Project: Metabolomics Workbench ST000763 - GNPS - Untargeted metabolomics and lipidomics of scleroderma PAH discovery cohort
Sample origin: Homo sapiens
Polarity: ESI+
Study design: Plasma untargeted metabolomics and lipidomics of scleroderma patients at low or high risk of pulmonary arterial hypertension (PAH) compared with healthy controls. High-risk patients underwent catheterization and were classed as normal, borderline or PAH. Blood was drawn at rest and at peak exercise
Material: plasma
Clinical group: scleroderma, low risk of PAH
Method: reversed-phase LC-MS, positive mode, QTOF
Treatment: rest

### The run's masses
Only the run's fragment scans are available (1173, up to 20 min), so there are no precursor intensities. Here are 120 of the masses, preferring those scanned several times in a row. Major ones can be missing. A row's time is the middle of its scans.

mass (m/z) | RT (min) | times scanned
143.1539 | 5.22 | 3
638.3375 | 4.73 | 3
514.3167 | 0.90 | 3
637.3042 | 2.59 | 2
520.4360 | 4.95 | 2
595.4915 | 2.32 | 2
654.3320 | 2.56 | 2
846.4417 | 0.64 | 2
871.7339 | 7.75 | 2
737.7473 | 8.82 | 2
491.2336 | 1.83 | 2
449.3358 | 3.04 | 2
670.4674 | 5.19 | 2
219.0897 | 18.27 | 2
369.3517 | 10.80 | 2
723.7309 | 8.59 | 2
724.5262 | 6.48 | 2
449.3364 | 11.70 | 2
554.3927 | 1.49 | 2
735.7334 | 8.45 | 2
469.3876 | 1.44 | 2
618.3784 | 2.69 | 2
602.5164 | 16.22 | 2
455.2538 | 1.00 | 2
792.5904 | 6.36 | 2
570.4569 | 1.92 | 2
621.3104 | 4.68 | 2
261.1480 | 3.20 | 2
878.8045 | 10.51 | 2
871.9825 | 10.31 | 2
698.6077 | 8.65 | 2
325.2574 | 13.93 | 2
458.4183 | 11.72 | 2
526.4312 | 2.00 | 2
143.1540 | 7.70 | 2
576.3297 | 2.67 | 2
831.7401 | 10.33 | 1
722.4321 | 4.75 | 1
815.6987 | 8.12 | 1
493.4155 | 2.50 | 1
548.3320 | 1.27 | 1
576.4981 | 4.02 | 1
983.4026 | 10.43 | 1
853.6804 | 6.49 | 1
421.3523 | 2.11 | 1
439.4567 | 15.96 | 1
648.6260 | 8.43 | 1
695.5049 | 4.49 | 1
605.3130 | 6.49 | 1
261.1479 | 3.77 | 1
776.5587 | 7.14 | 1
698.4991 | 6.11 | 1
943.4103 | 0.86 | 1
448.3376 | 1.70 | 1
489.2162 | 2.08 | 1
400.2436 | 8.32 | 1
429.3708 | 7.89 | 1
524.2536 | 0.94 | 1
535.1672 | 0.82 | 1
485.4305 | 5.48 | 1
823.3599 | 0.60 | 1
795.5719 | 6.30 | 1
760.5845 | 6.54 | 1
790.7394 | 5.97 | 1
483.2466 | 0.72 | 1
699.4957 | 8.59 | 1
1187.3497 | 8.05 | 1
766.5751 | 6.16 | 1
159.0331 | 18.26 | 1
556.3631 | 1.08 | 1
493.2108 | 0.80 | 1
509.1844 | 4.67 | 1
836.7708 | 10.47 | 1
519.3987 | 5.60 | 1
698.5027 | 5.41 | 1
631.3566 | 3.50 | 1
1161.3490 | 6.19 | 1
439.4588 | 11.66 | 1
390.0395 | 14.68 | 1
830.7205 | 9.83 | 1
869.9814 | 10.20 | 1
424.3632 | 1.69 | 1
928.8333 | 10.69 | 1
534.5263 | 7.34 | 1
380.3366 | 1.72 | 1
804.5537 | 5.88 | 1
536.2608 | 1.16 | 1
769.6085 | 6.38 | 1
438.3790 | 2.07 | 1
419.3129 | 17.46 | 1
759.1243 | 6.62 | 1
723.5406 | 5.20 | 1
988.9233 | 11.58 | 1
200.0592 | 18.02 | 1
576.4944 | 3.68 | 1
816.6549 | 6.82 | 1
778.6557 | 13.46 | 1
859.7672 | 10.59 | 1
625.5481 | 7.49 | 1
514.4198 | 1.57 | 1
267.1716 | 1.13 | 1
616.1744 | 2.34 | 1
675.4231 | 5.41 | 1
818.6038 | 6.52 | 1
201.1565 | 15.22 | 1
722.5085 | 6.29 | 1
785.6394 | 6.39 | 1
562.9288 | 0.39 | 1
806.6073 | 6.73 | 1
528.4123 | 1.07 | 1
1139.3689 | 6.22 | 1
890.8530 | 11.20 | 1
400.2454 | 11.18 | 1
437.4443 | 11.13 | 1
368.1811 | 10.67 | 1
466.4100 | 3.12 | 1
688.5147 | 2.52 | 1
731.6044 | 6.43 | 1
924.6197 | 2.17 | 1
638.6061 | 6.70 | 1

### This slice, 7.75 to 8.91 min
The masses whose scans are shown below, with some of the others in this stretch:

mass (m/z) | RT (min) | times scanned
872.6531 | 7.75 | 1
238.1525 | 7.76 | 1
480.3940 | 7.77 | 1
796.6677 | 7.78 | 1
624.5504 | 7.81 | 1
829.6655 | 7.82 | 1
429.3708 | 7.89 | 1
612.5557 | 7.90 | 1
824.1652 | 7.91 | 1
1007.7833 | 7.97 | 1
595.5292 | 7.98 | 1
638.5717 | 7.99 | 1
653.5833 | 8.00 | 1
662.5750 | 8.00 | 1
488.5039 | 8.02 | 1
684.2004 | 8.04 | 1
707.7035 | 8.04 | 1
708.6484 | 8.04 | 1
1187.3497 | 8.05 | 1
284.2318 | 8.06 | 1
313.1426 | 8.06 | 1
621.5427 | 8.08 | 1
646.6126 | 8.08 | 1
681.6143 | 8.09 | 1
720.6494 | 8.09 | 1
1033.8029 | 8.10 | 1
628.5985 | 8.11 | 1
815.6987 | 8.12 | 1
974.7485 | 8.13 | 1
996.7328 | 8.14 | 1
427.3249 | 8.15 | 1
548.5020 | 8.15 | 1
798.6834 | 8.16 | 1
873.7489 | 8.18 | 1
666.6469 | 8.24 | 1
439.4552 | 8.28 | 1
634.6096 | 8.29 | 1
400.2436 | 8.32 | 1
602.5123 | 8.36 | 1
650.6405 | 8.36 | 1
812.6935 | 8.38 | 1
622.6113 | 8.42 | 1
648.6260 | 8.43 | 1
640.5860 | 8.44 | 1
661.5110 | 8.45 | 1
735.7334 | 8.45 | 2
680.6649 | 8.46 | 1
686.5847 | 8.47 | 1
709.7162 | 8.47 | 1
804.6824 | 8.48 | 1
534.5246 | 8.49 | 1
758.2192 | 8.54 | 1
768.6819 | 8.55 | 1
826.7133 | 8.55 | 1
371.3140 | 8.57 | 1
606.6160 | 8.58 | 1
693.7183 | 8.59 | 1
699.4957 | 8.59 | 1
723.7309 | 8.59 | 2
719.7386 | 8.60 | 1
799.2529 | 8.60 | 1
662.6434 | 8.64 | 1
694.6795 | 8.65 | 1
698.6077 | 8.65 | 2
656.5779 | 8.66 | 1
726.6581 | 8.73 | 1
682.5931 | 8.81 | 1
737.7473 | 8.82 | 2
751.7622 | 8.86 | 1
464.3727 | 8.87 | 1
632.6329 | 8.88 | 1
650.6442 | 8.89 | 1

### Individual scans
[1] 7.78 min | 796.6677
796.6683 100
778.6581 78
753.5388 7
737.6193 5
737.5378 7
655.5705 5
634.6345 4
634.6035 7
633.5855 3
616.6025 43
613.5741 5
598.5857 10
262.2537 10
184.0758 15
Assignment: Likely formula C47H89NO8 ([M+H]+, ion C47H90NO8+). (p = 0.95).
Fragment ions:
- 796.6683: precursor
- 778.6581: C47H88NO7+ loss of H2O
- 634.6345: C45H80N+
- 633.5855: C41H77O4+
- 616.6025: C41H78NO2+
- 613.5741: C38H77O5+
- 262.2537: C18H32N+
- 184.0758: C12H10NO+

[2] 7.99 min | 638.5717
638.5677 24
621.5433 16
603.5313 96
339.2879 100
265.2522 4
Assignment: Lipid: DG 18:1_18:1 (C39H72O5, [M+NH4]+).
Fragment ions:
- 638.5677: precursor
- 621.5433: C39H73O5+ loss of NH3
- 339.2879: C21H39O3+
- 265.2522: C18H33O+

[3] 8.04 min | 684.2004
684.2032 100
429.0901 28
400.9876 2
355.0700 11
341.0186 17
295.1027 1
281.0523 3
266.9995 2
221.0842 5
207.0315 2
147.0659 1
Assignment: Likely siloxane background ion. (p = 0.95)

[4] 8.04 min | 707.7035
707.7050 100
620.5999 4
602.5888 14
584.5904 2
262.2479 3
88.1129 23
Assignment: Fragments with one fitting formula: 88.1129 C5H14N+. Candidate ion formulas, none certain: C45H91N2O3+, score 0.18. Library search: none.

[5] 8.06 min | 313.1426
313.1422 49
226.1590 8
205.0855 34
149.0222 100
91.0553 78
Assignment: Ion formula C19H21O4+; adduct and structure open. This scan alone may not settle the call. (p = 0.91).
Fragment ions:
- 313.1422: precursor
- 205.0855: C12H13O3+
- 91.0553: C7H7+

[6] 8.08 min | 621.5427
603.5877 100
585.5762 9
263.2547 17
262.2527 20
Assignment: Appears at about the same time as scan 2, and together they fit one molecule, C39H72O5, as [M+NH4]+ there and [M+H]+ here. The ion is then C39H73O5+.

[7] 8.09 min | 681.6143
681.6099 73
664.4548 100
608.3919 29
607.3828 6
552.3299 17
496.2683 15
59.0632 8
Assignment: Best ion formula, uncertain: C41H81N2O5+. This ion alone may not settle the call. Some main peaks are unassigned, so the spectrum may be mixed.

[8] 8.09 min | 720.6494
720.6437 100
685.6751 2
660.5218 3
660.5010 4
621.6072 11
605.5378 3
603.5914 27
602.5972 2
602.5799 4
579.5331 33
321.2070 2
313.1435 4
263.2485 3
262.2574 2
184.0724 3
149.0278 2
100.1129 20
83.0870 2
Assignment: Candidate ion formulas, none certain: C45H86NO5+, score 0.61. If C45H86NO5+: fragment formulas: 603.5914 C44H75+, 579.5331 C37H71O4+, 321.2070 C19H29O4+. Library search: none.

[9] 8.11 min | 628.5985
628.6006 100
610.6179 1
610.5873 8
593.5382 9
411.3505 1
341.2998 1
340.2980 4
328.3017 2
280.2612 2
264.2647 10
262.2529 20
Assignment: Ion formula C42H78NO2+; adduct and structure open. This scan alone may not settle the call.

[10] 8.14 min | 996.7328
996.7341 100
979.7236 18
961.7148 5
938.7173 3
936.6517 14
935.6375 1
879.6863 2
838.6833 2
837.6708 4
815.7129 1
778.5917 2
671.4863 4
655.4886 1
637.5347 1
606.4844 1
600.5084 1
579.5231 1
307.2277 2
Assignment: Ion formula C54H103NNaO13+; adduct and structure open. This ion alone may not settle the call. (p = 0.98).
Fragment ions:
- 996.7341: precursor
- 879.6863: C50H96NaO10+
- 838.6833: C49H92NO9+
- 837.6708: C46H93O12+
- 637.5347: C37H74NaO6+
- 307.2277: C19H31O3+

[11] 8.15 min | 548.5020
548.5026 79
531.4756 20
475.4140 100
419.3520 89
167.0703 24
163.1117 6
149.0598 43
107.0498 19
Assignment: Likely Irganox 1076, CCCCCCCCCCCCCCCCCCOC(=O)CCc1cc(C(C)(C)C)c(O)c(C(C)(C)C)c1 or a close isomer (C35H62O3, [M+NH4]+). (p = 0.87). Likely class: Fatty Acyls.
Structure candidates for C35H62O3 [M+NH4]+, most likely first:
- Irganox 1076, CCCCCCCCCCCCCCCCCCOC(=O)CCc1cc(C(C)(C)C)c(O)c(C(C)(C)C)c1, p=0.39
- octadecyl 3-(2,3-ditert-butyl-4-hydroxyphenyl)propanoate, CCCCCCCCCCCCCCCCCCOC(=O)CCc1ccc(O)c(C(C)(C)C)c1C(C)(C)C, p=0.03
- something else, p=0.58
Fragment ions:
- 548.5026: precursor
- 531.4756: C35H63O3+ loss of NH3
- 475.4140: C31H55O3+ loss of C4H11N
- 419.3520: C27H47O3+
- 167.0703: C9H11O3+
- 163.1117: C11H15O+
- 149.0598: C9H9O2+
- 107.0498: C7H7O+

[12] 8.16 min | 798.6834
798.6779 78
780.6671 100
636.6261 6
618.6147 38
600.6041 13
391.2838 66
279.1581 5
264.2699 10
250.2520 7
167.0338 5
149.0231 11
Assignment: Likely formula C47H91NO8 ([M+H]+, ion C47H92NO8+). (p = 0.98).
Fragment ions:
- 798.6779: precursor
- 780.6671: C47H90NO7+ loss of H2O
- 636.6261: C41H82NO3+
- 618.6147: C45H78+•
- 391.2838: C24H39O4+
- 279.1581: C16H23O4+
- 264.2699: C18H34N+
- 250.2520: C17H32N+
- 167.0338: C8H7O4+
- 149.0231: C8H5O3+

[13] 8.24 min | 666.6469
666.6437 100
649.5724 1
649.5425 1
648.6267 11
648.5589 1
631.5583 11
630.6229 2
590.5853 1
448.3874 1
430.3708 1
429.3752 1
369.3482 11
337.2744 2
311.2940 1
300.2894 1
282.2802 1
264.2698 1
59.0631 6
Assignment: Likely inorganic or metal-containing ion. This scan alone may not settle the call. (p = 0.78)

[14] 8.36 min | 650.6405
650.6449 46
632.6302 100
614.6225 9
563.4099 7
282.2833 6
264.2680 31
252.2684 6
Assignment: Ion formula C42H84NO3+; adduct and structure open. This scan alone may not settle the call.

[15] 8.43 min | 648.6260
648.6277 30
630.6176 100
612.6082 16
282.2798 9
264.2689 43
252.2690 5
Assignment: Level 3: Cer 18:1;O2/24:1 | C42H81NO3 | [M+H]+.
Fragment ions:
- 648.6277: precursor
- 630.6176: C42H80NO2+ loss of H2O
- 612.6082: C42H78NO+ loss of 2 H2O
- 282.2798: C18H36NO+
- 264.2689: C18H34N+
- 252.2690: C17H34N+

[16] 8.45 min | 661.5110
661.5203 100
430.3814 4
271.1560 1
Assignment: Best ion formula, uncertain: C39H74KO5+. This ion alone may not settle the call.

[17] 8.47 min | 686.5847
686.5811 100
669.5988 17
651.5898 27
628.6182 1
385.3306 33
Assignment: Appears at about the same time as scan 15, and together they fit one molecule, C42H81NO3, as [M+H]+ there and [M+K]+ here. The ion is then C42H81KNO3+.

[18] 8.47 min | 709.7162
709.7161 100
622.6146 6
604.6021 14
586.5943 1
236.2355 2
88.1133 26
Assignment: Fragments with one fitting formula: 88.1133 C5H14N+. Candidate ion formulas, none certain: C45H93N2O3+, score 0.13. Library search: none.

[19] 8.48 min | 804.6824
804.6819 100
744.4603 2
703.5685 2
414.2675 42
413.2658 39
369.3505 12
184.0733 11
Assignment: Best ion formula, uncertain: C46H95NO7P+. (p = 0.86). Likely class: Glycerophospholipids. This scan alone may not settle the call.
Fragment ions:
- 804.6819: precursor
- 703.5685: C40H80O7P+
- 413.2658: C19H42O7P+
- 369.3505: C27H45+
- 184.0733: C5H15NO4P+

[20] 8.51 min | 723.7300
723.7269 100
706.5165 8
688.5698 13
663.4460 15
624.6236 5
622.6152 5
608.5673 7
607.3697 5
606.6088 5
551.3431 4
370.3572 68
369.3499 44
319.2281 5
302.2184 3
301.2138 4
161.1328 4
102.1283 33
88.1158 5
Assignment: Fragments with one fitting formula: 161.1328 C12H17+, 102.1283 C6H16N+. Candidate ion formulas, none certain: C46H95N2O3+, score 0.17. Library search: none.

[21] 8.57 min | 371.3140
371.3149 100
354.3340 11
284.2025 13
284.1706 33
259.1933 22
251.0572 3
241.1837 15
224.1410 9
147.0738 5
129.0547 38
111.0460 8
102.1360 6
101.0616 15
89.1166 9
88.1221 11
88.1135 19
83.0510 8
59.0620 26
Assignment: Ion formula C22H43O4+; adduct and structure open. This scan alone may not settle the call.

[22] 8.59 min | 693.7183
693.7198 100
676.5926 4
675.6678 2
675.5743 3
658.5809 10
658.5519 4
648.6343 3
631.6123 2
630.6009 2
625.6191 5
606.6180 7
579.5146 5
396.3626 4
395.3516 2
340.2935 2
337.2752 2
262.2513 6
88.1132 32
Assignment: Likely inorganic or metal-containing ion. This scan alone may not settle the call. (p = 0.78)

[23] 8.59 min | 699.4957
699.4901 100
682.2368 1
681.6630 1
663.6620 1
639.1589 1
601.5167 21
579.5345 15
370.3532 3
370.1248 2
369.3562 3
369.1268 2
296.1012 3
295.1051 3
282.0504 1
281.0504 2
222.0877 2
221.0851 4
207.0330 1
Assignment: Likely the lipid PA 34:0 (C37H73O8P, [M+Na]+). (p = 0.89).
Fragment ions:
- 699.4901: precursor
- 601.5167: C37H70NaO4+ loss of H3PO4
- 579.5345: C35H72NaO4+

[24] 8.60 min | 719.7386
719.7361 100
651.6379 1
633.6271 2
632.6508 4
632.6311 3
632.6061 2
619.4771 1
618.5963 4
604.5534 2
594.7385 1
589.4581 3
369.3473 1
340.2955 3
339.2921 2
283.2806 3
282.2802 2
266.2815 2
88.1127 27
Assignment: Fragments with one fitting formula: 88.1127 C5H14N+. Candidate ion formulas, none certain: C47H95N2O2+, score 0.27. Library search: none.

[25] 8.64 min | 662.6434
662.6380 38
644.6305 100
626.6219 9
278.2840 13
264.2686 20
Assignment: Ion formula C43H84NO3+; adduct and structure open.

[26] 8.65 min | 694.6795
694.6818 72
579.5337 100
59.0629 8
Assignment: Likely inorganic or metal-containing ion. (p = 0.80)

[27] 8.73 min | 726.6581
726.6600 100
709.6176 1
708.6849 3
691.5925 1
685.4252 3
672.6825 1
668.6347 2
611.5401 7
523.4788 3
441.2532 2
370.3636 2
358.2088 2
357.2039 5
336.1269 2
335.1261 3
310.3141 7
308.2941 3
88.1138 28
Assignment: Best ion formula, uncertain: C44H88NO6+. This scan alone may not settle the call.

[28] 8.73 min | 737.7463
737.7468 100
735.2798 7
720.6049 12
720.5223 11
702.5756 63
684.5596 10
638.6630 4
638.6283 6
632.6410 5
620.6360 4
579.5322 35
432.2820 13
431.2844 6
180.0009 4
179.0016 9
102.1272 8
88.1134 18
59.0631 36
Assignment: Fragments with one fitting formula: 102.1272 C6H16N+, 88.1134 C5H14N+. No formula scored well. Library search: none.

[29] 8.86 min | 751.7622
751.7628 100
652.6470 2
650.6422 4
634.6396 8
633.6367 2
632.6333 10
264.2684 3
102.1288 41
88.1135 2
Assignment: Fragments with one fitting formula: 102.1288 C6H16N+. Candidate ion formulas, none certain: C48H99N2O3+, score 0.16. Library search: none.

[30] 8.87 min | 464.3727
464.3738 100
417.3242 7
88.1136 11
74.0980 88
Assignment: Best ion formula, uncertain: C28H50NO4+. This scan alone may not settle the call.

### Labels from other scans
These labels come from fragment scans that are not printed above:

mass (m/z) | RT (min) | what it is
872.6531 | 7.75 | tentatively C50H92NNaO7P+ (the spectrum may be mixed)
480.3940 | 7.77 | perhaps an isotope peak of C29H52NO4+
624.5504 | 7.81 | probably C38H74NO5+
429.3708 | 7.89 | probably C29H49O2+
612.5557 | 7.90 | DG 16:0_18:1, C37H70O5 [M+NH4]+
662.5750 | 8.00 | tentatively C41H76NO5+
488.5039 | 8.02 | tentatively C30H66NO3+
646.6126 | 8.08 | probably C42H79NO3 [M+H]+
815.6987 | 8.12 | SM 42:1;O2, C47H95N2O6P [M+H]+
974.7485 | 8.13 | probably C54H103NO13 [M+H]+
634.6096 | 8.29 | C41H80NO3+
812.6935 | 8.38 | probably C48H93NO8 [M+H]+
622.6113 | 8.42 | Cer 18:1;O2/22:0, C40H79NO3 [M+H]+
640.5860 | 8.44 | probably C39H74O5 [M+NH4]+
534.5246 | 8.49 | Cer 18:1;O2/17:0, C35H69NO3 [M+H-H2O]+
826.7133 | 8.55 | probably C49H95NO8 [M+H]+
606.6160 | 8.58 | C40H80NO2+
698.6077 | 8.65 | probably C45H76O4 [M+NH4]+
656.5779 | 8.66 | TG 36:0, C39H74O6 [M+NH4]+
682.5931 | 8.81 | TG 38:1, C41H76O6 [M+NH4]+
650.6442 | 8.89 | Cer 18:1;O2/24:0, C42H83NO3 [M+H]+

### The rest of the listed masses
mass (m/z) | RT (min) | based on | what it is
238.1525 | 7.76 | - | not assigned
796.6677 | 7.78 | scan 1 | probably C47H89NO8 [M+H]+
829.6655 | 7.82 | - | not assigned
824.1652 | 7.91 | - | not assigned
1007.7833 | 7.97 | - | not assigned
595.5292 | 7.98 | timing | probably [M+H]+ of the molecule that gives 612.5557 (DG 16:0_18:1)
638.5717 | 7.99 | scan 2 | DG 18:1_18:1, C39H72O5 [M+NH4]+
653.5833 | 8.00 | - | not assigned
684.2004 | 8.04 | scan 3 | probably a siloxane background ion
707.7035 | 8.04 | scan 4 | not assigned
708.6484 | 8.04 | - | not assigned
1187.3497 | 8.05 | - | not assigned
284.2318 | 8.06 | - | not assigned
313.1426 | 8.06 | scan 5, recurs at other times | probably C19H21O4+ (perhaps background, or a peak's tail)
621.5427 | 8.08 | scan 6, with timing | probably [M+H]+ of the molecule that gives 638.5717 (DG 18:1_18:1)
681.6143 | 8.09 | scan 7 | tentatively C41H81N2O5+ (the spectrum may be mixed)
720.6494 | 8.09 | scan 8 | not assigned
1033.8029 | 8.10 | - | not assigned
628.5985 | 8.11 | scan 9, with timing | probably [M+H-H2O]+ of the molecule that gives 646.6126 (C42H79NO3)
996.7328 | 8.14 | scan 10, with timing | probably [M+Na]+ of the molecule that gives 974.7485 (C54H103NO13)
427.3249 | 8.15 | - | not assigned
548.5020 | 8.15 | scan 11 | likely Irganox 1076 or an isomer, C35H62O3 [M+NH4]+, usually a lab contaminant
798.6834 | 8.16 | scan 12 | probably C47H91NO8 [M+H]+
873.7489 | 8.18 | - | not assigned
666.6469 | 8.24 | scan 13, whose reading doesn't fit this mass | not assigned
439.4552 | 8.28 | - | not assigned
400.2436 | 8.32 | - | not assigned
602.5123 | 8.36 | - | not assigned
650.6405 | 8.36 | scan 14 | probably C42H84NO3+
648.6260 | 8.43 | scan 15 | Cer 18:1;O2/24:1, C42H81NO3 [M+H]+
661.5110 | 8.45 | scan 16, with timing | probably [M+K]+ of the molecule that gives 640.5860 (C39H74O5)
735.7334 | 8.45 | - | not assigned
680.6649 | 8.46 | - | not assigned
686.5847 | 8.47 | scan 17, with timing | probably [M+K]+ of the molecule that gives 648.6260 (Cer 18:1;O2/24:1)
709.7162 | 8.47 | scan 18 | not assigned
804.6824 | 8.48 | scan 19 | tentatively C46H95NO7P+
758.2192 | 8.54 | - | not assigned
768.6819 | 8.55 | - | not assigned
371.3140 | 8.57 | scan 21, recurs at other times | probably C22H43O4+ (perhaps background, or a peak's tail)
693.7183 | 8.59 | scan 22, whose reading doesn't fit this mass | not assigned
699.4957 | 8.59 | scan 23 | likely PA 34:0, C37H73O8P [M+Na]+
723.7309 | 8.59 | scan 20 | not assigned
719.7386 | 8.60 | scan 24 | not assigned
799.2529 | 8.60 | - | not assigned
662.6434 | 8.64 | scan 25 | probably C43H84NO3+
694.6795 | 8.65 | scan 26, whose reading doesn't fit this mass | not assigned
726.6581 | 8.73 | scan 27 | tentatively C44H88NO6+
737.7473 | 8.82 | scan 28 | not assigned
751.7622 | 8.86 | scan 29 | not assigned
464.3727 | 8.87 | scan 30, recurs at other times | tentatively C28H50NO4+ (perhaps background, or a peak's tail)
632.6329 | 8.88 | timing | probably [M+H-H2O]+ of the molecule that gives 650.6442 (Cer 18:1;O2/24:0)

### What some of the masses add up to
- At 7.90 min, 2 masses probably come from one molecule, DG 16:0_18:1 (C37H70O5): 612.5557 [M+NH4]+ and 595.5292 [M+H]+.
- At 7.99 min, 2 masses probably come from one molecule, DG 18:1_18:1 (C39H72O5): 638.5717 [M+NH4]+ and 621.5427 [M+H]+.
- At 8.08 min, 2 masses probably come from one molecule, C42H79NO3: 646.6126 [M+H]+ and 628.5985 [M+H-H2O]+.
- At 8.13 min, 2 masses probably come from one molecule, C54H103NO13: 974.7485 [M+H]+ and 996.7328 [M+Na]+.
- At 8.43 min, 2 masses probably come from one molecule, Cer 18:1;O2/24:1 (C42H81NO3): 648.6260 [M+H]+ and 686.5847 [M+K]+.
- At 8.44 min, 2 masses probably come from one molecule, C39H74O5: 640.5860 [M+NH4]+ and 661.5110 [M+K]+.
- At 8.89 min, 2 masses probably come from one molecule, Cer 18:1;O2/24:0 (C42H83NO3): 650.6442 [M+H]+ and 632.6329 [M+H-H2O]+.